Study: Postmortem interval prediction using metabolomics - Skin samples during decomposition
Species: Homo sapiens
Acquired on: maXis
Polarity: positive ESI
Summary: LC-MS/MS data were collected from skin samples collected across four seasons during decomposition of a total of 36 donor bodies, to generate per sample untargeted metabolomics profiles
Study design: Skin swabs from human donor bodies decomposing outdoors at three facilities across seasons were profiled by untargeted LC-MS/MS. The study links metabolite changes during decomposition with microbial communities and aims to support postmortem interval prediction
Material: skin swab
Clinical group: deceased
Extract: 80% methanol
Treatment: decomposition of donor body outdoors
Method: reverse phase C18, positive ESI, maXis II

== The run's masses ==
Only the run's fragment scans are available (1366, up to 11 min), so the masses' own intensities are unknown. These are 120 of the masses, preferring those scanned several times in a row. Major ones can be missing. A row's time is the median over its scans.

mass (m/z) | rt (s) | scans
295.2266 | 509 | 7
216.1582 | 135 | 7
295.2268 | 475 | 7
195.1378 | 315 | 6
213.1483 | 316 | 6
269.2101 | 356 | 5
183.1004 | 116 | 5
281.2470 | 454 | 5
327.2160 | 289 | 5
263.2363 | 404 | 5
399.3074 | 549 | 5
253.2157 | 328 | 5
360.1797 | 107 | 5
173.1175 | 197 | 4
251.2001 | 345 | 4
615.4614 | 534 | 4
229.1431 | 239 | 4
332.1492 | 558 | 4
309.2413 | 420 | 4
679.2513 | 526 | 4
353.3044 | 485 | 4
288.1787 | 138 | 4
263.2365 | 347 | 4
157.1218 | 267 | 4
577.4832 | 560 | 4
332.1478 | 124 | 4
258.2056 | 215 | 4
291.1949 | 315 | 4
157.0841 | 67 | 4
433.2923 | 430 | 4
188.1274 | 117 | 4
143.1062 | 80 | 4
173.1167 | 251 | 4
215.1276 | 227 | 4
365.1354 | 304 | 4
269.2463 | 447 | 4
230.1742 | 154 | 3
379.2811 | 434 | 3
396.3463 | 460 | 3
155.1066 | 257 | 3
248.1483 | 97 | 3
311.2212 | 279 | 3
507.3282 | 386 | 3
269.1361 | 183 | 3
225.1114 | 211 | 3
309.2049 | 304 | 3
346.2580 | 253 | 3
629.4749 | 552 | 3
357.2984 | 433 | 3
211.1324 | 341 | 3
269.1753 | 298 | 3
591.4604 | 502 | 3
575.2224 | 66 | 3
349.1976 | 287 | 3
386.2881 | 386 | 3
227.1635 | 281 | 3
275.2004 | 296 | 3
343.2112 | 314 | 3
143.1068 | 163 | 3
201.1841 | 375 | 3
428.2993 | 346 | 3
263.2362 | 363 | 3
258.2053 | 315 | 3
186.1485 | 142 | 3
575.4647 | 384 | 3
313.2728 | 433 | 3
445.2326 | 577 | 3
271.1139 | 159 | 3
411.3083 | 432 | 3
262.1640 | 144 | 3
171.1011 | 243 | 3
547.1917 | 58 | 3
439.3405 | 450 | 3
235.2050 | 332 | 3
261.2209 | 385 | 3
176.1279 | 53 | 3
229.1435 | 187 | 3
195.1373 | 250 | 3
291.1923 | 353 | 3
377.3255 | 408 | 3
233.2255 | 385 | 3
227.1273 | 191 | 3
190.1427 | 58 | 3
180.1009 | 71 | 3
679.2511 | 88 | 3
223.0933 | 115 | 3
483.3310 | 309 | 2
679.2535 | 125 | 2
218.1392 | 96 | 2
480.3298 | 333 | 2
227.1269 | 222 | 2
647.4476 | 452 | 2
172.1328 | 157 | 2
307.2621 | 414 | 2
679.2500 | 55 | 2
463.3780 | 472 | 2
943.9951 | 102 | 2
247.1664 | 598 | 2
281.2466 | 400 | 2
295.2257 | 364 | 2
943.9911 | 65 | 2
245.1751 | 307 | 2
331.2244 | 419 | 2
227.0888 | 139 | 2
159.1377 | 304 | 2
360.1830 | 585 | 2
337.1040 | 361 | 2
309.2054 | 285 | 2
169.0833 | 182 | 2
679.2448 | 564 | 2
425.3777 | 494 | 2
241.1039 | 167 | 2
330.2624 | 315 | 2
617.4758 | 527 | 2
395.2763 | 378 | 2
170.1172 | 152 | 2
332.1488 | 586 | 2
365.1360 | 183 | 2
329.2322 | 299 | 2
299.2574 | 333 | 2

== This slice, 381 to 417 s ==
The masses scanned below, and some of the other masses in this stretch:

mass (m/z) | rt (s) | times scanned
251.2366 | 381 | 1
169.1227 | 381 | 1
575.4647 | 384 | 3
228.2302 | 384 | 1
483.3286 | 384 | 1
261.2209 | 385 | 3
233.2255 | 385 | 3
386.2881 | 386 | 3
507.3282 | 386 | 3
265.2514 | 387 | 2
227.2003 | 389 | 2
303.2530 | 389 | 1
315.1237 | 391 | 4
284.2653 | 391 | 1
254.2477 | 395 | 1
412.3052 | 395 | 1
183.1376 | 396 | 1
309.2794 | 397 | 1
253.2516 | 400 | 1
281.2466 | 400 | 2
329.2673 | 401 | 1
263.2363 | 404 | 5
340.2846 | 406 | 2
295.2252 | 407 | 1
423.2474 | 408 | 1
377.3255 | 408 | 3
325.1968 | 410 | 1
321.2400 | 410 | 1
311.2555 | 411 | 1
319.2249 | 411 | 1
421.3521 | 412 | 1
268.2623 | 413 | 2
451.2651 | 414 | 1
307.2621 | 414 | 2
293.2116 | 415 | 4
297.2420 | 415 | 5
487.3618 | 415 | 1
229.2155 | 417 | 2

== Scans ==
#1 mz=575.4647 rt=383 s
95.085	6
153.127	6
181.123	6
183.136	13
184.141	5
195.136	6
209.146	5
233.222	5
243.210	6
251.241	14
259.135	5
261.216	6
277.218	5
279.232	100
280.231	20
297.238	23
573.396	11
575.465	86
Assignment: Ion formula probably C36H63O5+. Another ion of the same compound would help confirm this.
Peak assignments: 95.085 C7H11+ | 153.127 C10H17O+ | 181.123 C11H17O2+ | 183.136 C11H19O2+ | 195.136 C12H19O2+ | 243.210 C18H27+ | 259.135 C16H19O3+ | 277.218 C18H29O2+ | 279.232 C18H31O2+ | 575.465 C36H63O5+ precursor

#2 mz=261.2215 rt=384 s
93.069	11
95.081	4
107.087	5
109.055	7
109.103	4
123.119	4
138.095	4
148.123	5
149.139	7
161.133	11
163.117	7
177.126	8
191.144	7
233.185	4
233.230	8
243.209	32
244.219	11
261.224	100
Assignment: Ion formula probably C18H29O+.
Peak assignments: 93.069 C7H9+ | 107.087 C8H11+ | 109.103 C8H13+ | 161.133 C12H17+ | 177.126 C12H17O+ | 191.144 C13H19O+ | 243.209 C18H27+ | 261.224 C18H29O+ precursor

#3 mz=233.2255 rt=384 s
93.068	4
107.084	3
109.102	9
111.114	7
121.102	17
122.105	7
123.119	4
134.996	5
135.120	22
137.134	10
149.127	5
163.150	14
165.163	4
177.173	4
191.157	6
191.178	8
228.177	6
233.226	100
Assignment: Ion formula probably C17H29+.

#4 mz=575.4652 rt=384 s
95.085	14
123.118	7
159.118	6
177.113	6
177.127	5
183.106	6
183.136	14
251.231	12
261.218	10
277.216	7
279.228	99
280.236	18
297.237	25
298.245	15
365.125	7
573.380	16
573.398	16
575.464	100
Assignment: Ion formula probably C36H63O5+. Another ion of the same compound would help confirm this. Some main peaks are unassigned, so the spectrum may be mixed.

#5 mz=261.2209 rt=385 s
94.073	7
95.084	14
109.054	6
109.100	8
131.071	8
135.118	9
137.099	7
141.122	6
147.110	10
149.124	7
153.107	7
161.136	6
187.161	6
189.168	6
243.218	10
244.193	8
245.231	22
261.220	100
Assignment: Ion formula probably C18H29O+. A better scan would help confirm this.

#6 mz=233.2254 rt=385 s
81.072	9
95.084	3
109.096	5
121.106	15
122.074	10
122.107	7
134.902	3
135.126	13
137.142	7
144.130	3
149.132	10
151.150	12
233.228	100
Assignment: The ion is C17H29+. A better scan would help confirm this.

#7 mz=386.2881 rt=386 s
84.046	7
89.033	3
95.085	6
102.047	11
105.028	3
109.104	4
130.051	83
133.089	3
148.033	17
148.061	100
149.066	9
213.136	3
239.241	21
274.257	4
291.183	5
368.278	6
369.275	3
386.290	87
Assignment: [M+H]+ of C21H39NO5; probably N-Palmitoyl glutamic acid, CCCCCCCCCCCCCCCC(=O)NC(CCC(=O)O)C(=O)O or a near isomer. Likely class: Carboxylic acids and derivatives.
Peak assignments: 84.046 C4H6NO+ | 95.085 C7H11+ | 130.051 C5H8NO3+ | 148.061 C5H10NO4+ | 368.278 C21H38NO4+ | 386.290 C21H40NO5+ precursor

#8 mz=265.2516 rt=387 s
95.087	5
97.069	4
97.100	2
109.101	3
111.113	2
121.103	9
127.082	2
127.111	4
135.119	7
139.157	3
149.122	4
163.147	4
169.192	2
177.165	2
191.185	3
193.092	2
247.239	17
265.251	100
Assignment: The ion is C18H33O+.

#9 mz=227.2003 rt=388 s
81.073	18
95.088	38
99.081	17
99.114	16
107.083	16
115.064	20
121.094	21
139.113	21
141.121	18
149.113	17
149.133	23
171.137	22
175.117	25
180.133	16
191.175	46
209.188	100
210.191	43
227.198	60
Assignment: C14H27O2+; most likely C14H26O2 as [M+H]+. No structure assigned. Some main peaks are unassigned, so the spectrum may be mixed.

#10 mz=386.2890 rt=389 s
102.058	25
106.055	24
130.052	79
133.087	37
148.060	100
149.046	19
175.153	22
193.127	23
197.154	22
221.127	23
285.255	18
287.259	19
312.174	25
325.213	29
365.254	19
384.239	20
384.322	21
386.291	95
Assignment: Ion formula probably C21H40NO5+.

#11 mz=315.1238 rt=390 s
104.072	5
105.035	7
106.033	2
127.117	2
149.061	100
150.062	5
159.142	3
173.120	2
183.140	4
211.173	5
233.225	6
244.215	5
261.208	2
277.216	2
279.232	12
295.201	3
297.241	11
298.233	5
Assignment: [M+H]+ of C18H18O5; a weak lead is Diethylene glycol dibenzoate, O=C(OCCOCCOC(=O)c1ccccc1)c1ccccc1 or something close to it.
Peak assignments: 149.061 C9H9O2+
Structure candidates for C18H18O5 [M+H]+, most likely first: Diethylene glycol dibenzoate, O=C(OCCOCCOC(=O)c1ccccc1)c1ccccc1 43% | other 57%

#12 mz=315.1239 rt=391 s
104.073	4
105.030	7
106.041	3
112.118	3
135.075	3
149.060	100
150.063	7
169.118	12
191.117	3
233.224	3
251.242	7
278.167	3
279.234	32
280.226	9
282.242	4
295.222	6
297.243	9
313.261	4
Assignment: [M+H]+ of C18H18O5, probably Diethylene glycol dibenzoate, O=C(OCCOCCOC(=O)c1ccccc1)c1ccccc1. A better scan would help confirm this.
Peak assignments: 149.060 C9H9O2+ (*CCOC(=O)c1ccccc1)
Structure candidates for C18H18O5 [M+H]+, most likely first: Diethylene glycol dibenzoate, O=C(OCCOCCOC(=O)c1ccccc1)c1ccccc1 78% | other 22%

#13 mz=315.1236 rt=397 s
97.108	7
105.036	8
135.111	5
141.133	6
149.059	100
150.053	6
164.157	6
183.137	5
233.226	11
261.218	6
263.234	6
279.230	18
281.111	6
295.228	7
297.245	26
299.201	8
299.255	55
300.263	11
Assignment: Ion formula probably C18H19O5+. A better scan would help confirm this. Some main peaks are unassigned, so the spectrum may be mixed.

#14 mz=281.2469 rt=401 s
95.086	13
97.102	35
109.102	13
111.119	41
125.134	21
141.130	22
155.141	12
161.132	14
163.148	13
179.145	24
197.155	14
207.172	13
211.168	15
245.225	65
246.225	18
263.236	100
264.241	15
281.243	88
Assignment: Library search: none. Formula candidates: C18H33O2+, score 0.91. Under C18H33O2+: fragment formulas: 263.236 C18H31O+, 245.225 C18H29+, 211.168 C13H23O2+, 197.155 C12H21O2+, 179.145 C12H19O+, 163.148 C12H19+, 155.141 C10H19O+, 125.134 C9H17+, 111.119 C8H15+, 109.102 C8H13+, 97.102 C7H13+, 95.086 C7H11+. Neutral losses: H2O to 263.236, 2 H2O to 245.225.

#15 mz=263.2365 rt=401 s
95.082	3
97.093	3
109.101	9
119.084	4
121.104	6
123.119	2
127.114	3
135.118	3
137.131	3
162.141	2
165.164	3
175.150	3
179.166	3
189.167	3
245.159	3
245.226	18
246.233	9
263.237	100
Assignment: The ion is C18H31O+.
Peak assignments: 109.101 C8H13+ | 119.084 C9H11+ | 135.118 C10H15+ | 137.131 C10H17+ | 165.164 C12H21+ | 175.150 C13H19+ | 245.226 C18H29+ | 263.237 C18H31O+ precursor

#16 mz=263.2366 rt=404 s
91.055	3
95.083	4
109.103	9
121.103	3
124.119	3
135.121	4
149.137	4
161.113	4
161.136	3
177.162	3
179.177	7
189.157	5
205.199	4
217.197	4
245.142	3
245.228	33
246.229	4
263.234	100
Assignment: The ion is C18H31O+.
Peak assignments: 91.055 C7H7+ | 109.103 C8H13+ | 177.162 C13H21+ | 217.197 C16H25+ | 245.228 C18H29+ | 263.234 C18H31O+ precursor

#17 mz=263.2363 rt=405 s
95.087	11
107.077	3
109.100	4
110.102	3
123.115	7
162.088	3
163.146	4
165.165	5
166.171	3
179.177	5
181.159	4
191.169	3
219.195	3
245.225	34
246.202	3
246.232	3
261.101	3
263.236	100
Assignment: The ion is C18H31O+.
Peak assignments: 95.087 C7H11+ | 109.100 C8H13+ | 123.115 C9H15+ | 165.165 C12H21+ | 181.159 C12H21O+ | 245.225 C18H29+ | 263.236 C18H31O+ precursor

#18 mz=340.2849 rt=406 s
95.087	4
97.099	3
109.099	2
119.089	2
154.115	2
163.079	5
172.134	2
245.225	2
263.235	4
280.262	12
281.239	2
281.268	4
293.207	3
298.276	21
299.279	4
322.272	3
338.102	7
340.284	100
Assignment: Ion formula probably C20H38NO3+.
Peak assignments: 172.134 C9H18NO2+ | 245.225 C18H29+ | 263.235 C18H31O+ | 280.262 C18H34NO+ | 298.276 C18H36NO2+ | 322.272 C20H36NO2+ | 340.284 C20H38NO3+ precursor

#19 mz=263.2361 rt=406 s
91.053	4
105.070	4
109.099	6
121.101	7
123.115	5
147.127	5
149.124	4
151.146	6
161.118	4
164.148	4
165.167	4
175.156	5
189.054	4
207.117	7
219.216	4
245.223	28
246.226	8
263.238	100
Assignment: Ion formula probably C18H31O+.

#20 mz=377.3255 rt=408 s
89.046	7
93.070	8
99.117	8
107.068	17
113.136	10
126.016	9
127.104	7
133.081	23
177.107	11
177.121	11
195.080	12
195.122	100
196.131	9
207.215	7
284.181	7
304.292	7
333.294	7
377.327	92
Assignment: C21H45O5+; most likely C21H44O5 as [M+H]+. No structure assigned. Likely class: Organooxygen compounds.
Peak assignments: 93.070 C7H9+ | 99.117 C7H15+ | 195.122 C8H19O5+ | 377.327 C21H45O5+ precursor
Structure candidates for C21H44O5 [M+H]+, most likely first: 2-[2-[2-(2-tridecoxyethoxy)ethoxy]ethoxy]ethanol, CCCCCCCCCCCCCOCCOCCOCCOCCO 38% | 2-[2-[2-(2-tridecan-7-yloxyethoxy)ethoxy]ethoxy]ethanol, CCCCCCC(CCCCCC)OCCOCCOCCOCCO 11% | 2-[2-[2-(2-tridecan-5-yloxyethoxy)ethoxy]ethoxy]ethanol, CCCCCCCCC(CCCC)OCCOCCOCCOCCO 10% | 2-[2-[2-(2-tridecan-6-yloxyethoxy)ethoxy]ethoxy]ethanol, CCCCCCCC(CCCCC)OCCOCCOCCOCCO 8% | other 33%

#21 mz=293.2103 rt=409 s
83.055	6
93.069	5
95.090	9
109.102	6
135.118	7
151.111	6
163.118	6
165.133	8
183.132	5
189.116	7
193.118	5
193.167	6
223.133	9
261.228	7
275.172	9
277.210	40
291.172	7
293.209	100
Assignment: Ion formula probably C18H29O3+. A better scan would help confirm this.

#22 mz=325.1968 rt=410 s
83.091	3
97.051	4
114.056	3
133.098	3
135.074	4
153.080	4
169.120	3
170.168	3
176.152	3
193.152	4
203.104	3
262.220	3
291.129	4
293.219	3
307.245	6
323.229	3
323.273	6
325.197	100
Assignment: The ion is C16H30NaO5+. Another ion of the same compound would help confirm this.

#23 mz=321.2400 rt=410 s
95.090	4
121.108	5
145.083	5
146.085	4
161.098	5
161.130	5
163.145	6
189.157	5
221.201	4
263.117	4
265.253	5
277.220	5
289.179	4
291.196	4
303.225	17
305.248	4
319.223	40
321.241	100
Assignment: Ion formula probably C20H33O3+.

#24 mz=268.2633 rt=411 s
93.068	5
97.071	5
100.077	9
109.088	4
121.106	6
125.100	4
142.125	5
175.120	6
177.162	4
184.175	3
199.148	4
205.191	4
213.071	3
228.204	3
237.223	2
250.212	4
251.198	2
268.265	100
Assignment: Ion formula probably C17H34NO+. A better scan would help confirm this.

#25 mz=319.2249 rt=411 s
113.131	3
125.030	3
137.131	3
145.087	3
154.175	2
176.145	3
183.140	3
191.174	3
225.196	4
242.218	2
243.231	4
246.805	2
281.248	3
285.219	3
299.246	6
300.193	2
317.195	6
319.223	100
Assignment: The ion is C18H32NaO3+. Another ion of the same compound would help confirm this.

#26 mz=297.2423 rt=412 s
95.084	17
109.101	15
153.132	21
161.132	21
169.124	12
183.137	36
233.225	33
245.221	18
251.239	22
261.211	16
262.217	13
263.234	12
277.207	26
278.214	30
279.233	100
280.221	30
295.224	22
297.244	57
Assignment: The ion is C18H33O3+.
Peak assignments: 95.084 C7H11+ | 109.101 C8H13+ | 161.132 C12H17+ | 169.124 C10H17O2+ | 183.137 C11H19O2+ | 233.225 C17H29+ | 251.239 C17H31O+ | 279.233 C18H31O2+ | 297.244 C18H33O3+ precursor

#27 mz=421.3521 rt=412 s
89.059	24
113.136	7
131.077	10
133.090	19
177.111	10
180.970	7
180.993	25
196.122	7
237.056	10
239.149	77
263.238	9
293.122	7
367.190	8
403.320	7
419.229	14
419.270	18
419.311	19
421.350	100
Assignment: Ion formula probably C23H49O6+. A better scan would help confirm this.

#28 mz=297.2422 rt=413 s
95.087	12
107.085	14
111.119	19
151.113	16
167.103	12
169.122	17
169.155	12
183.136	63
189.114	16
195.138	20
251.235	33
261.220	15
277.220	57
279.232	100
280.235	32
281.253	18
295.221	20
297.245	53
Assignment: The ion is C18H33O3+.
Peak assignments: 95.087 C7H11+ | 107.085 C8H11+ | 151.113 C10H15O+ | 169.122 C10H17O2+ | 183.136 C11H19O2+ | 195.138 C12H19O2+ | 251.235 C17H31O+ | 261.220 C18H29O+ | 279.232 C18H31O2+ | 297.245 C18H33O3+ precursor

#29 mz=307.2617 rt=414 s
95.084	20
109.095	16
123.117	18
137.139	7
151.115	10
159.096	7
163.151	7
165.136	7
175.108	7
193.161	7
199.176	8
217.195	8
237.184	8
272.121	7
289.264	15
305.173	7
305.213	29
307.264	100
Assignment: Ion formula probably C20H35O2+. A better scan would help confirm this.

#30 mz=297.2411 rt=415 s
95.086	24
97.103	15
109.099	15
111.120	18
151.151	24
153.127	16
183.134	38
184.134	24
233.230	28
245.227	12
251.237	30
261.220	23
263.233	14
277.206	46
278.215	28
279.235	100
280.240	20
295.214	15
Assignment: Ion formula probably C18H33O3+. Some main peaks are unassigned, so the spectrum may be mixed.

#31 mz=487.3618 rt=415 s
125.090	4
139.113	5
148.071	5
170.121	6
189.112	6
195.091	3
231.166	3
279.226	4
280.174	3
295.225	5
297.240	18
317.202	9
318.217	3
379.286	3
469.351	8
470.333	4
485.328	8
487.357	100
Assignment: Ion formula probably C25H52NaO7+. Another ion of the same compound would help confirm this.

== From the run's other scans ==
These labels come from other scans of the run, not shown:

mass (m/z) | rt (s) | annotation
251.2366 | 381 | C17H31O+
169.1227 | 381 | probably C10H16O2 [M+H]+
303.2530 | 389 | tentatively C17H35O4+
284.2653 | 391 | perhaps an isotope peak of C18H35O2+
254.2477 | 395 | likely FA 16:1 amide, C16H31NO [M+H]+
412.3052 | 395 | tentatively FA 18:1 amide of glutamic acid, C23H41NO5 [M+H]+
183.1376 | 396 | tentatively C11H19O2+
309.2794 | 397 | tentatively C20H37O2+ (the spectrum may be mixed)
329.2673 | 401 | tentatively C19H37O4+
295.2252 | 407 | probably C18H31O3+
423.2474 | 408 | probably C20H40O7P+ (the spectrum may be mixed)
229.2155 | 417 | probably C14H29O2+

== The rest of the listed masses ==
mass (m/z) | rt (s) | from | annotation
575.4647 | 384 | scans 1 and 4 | tentatively C36H63O5+
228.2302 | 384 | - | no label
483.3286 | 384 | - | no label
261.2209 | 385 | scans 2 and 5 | tentatively C18H29O+
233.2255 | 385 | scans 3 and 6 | tentatively C17H29+
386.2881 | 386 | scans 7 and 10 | likely N-Palmitoyl glutamic acid or an isomer, C21H39NO5 [M+H]+
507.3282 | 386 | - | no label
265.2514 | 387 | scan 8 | probably C18H33O+
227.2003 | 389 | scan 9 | probably C14H26O2 [M+H]+ (the spectrum may be mixed)
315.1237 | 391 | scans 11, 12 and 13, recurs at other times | likely Diethylene glycol dibenzoate, C18H18O5 [M+H]+, usually a lab contaminant (perhaps background, or a peak's tail)
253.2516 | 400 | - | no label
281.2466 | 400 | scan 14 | no label
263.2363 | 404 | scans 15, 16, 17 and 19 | C18H31O+
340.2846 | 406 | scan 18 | tentatively C20H38NO3+
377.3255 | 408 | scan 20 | probably C21H44O5 [M+H]+
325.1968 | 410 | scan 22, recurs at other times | probably C16H30NaO5+ (perhaps background, or a peak's tail)
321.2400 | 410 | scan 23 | tentatively C20H33O3+
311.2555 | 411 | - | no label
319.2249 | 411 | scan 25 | probably C18H32NaO3+
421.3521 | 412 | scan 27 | tentatively C23H49O6+
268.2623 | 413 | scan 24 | tentatively C17H34NO+
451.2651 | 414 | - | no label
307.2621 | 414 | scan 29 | tentatively C20H35O2+
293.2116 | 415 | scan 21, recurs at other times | tentatively C18H29O3+ (perhaps background, or a peak's tail)
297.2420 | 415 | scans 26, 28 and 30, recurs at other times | C18H33O3+ (perhaps background, or a peak's tail)
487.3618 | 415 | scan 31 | tentatively C25H52NaO7+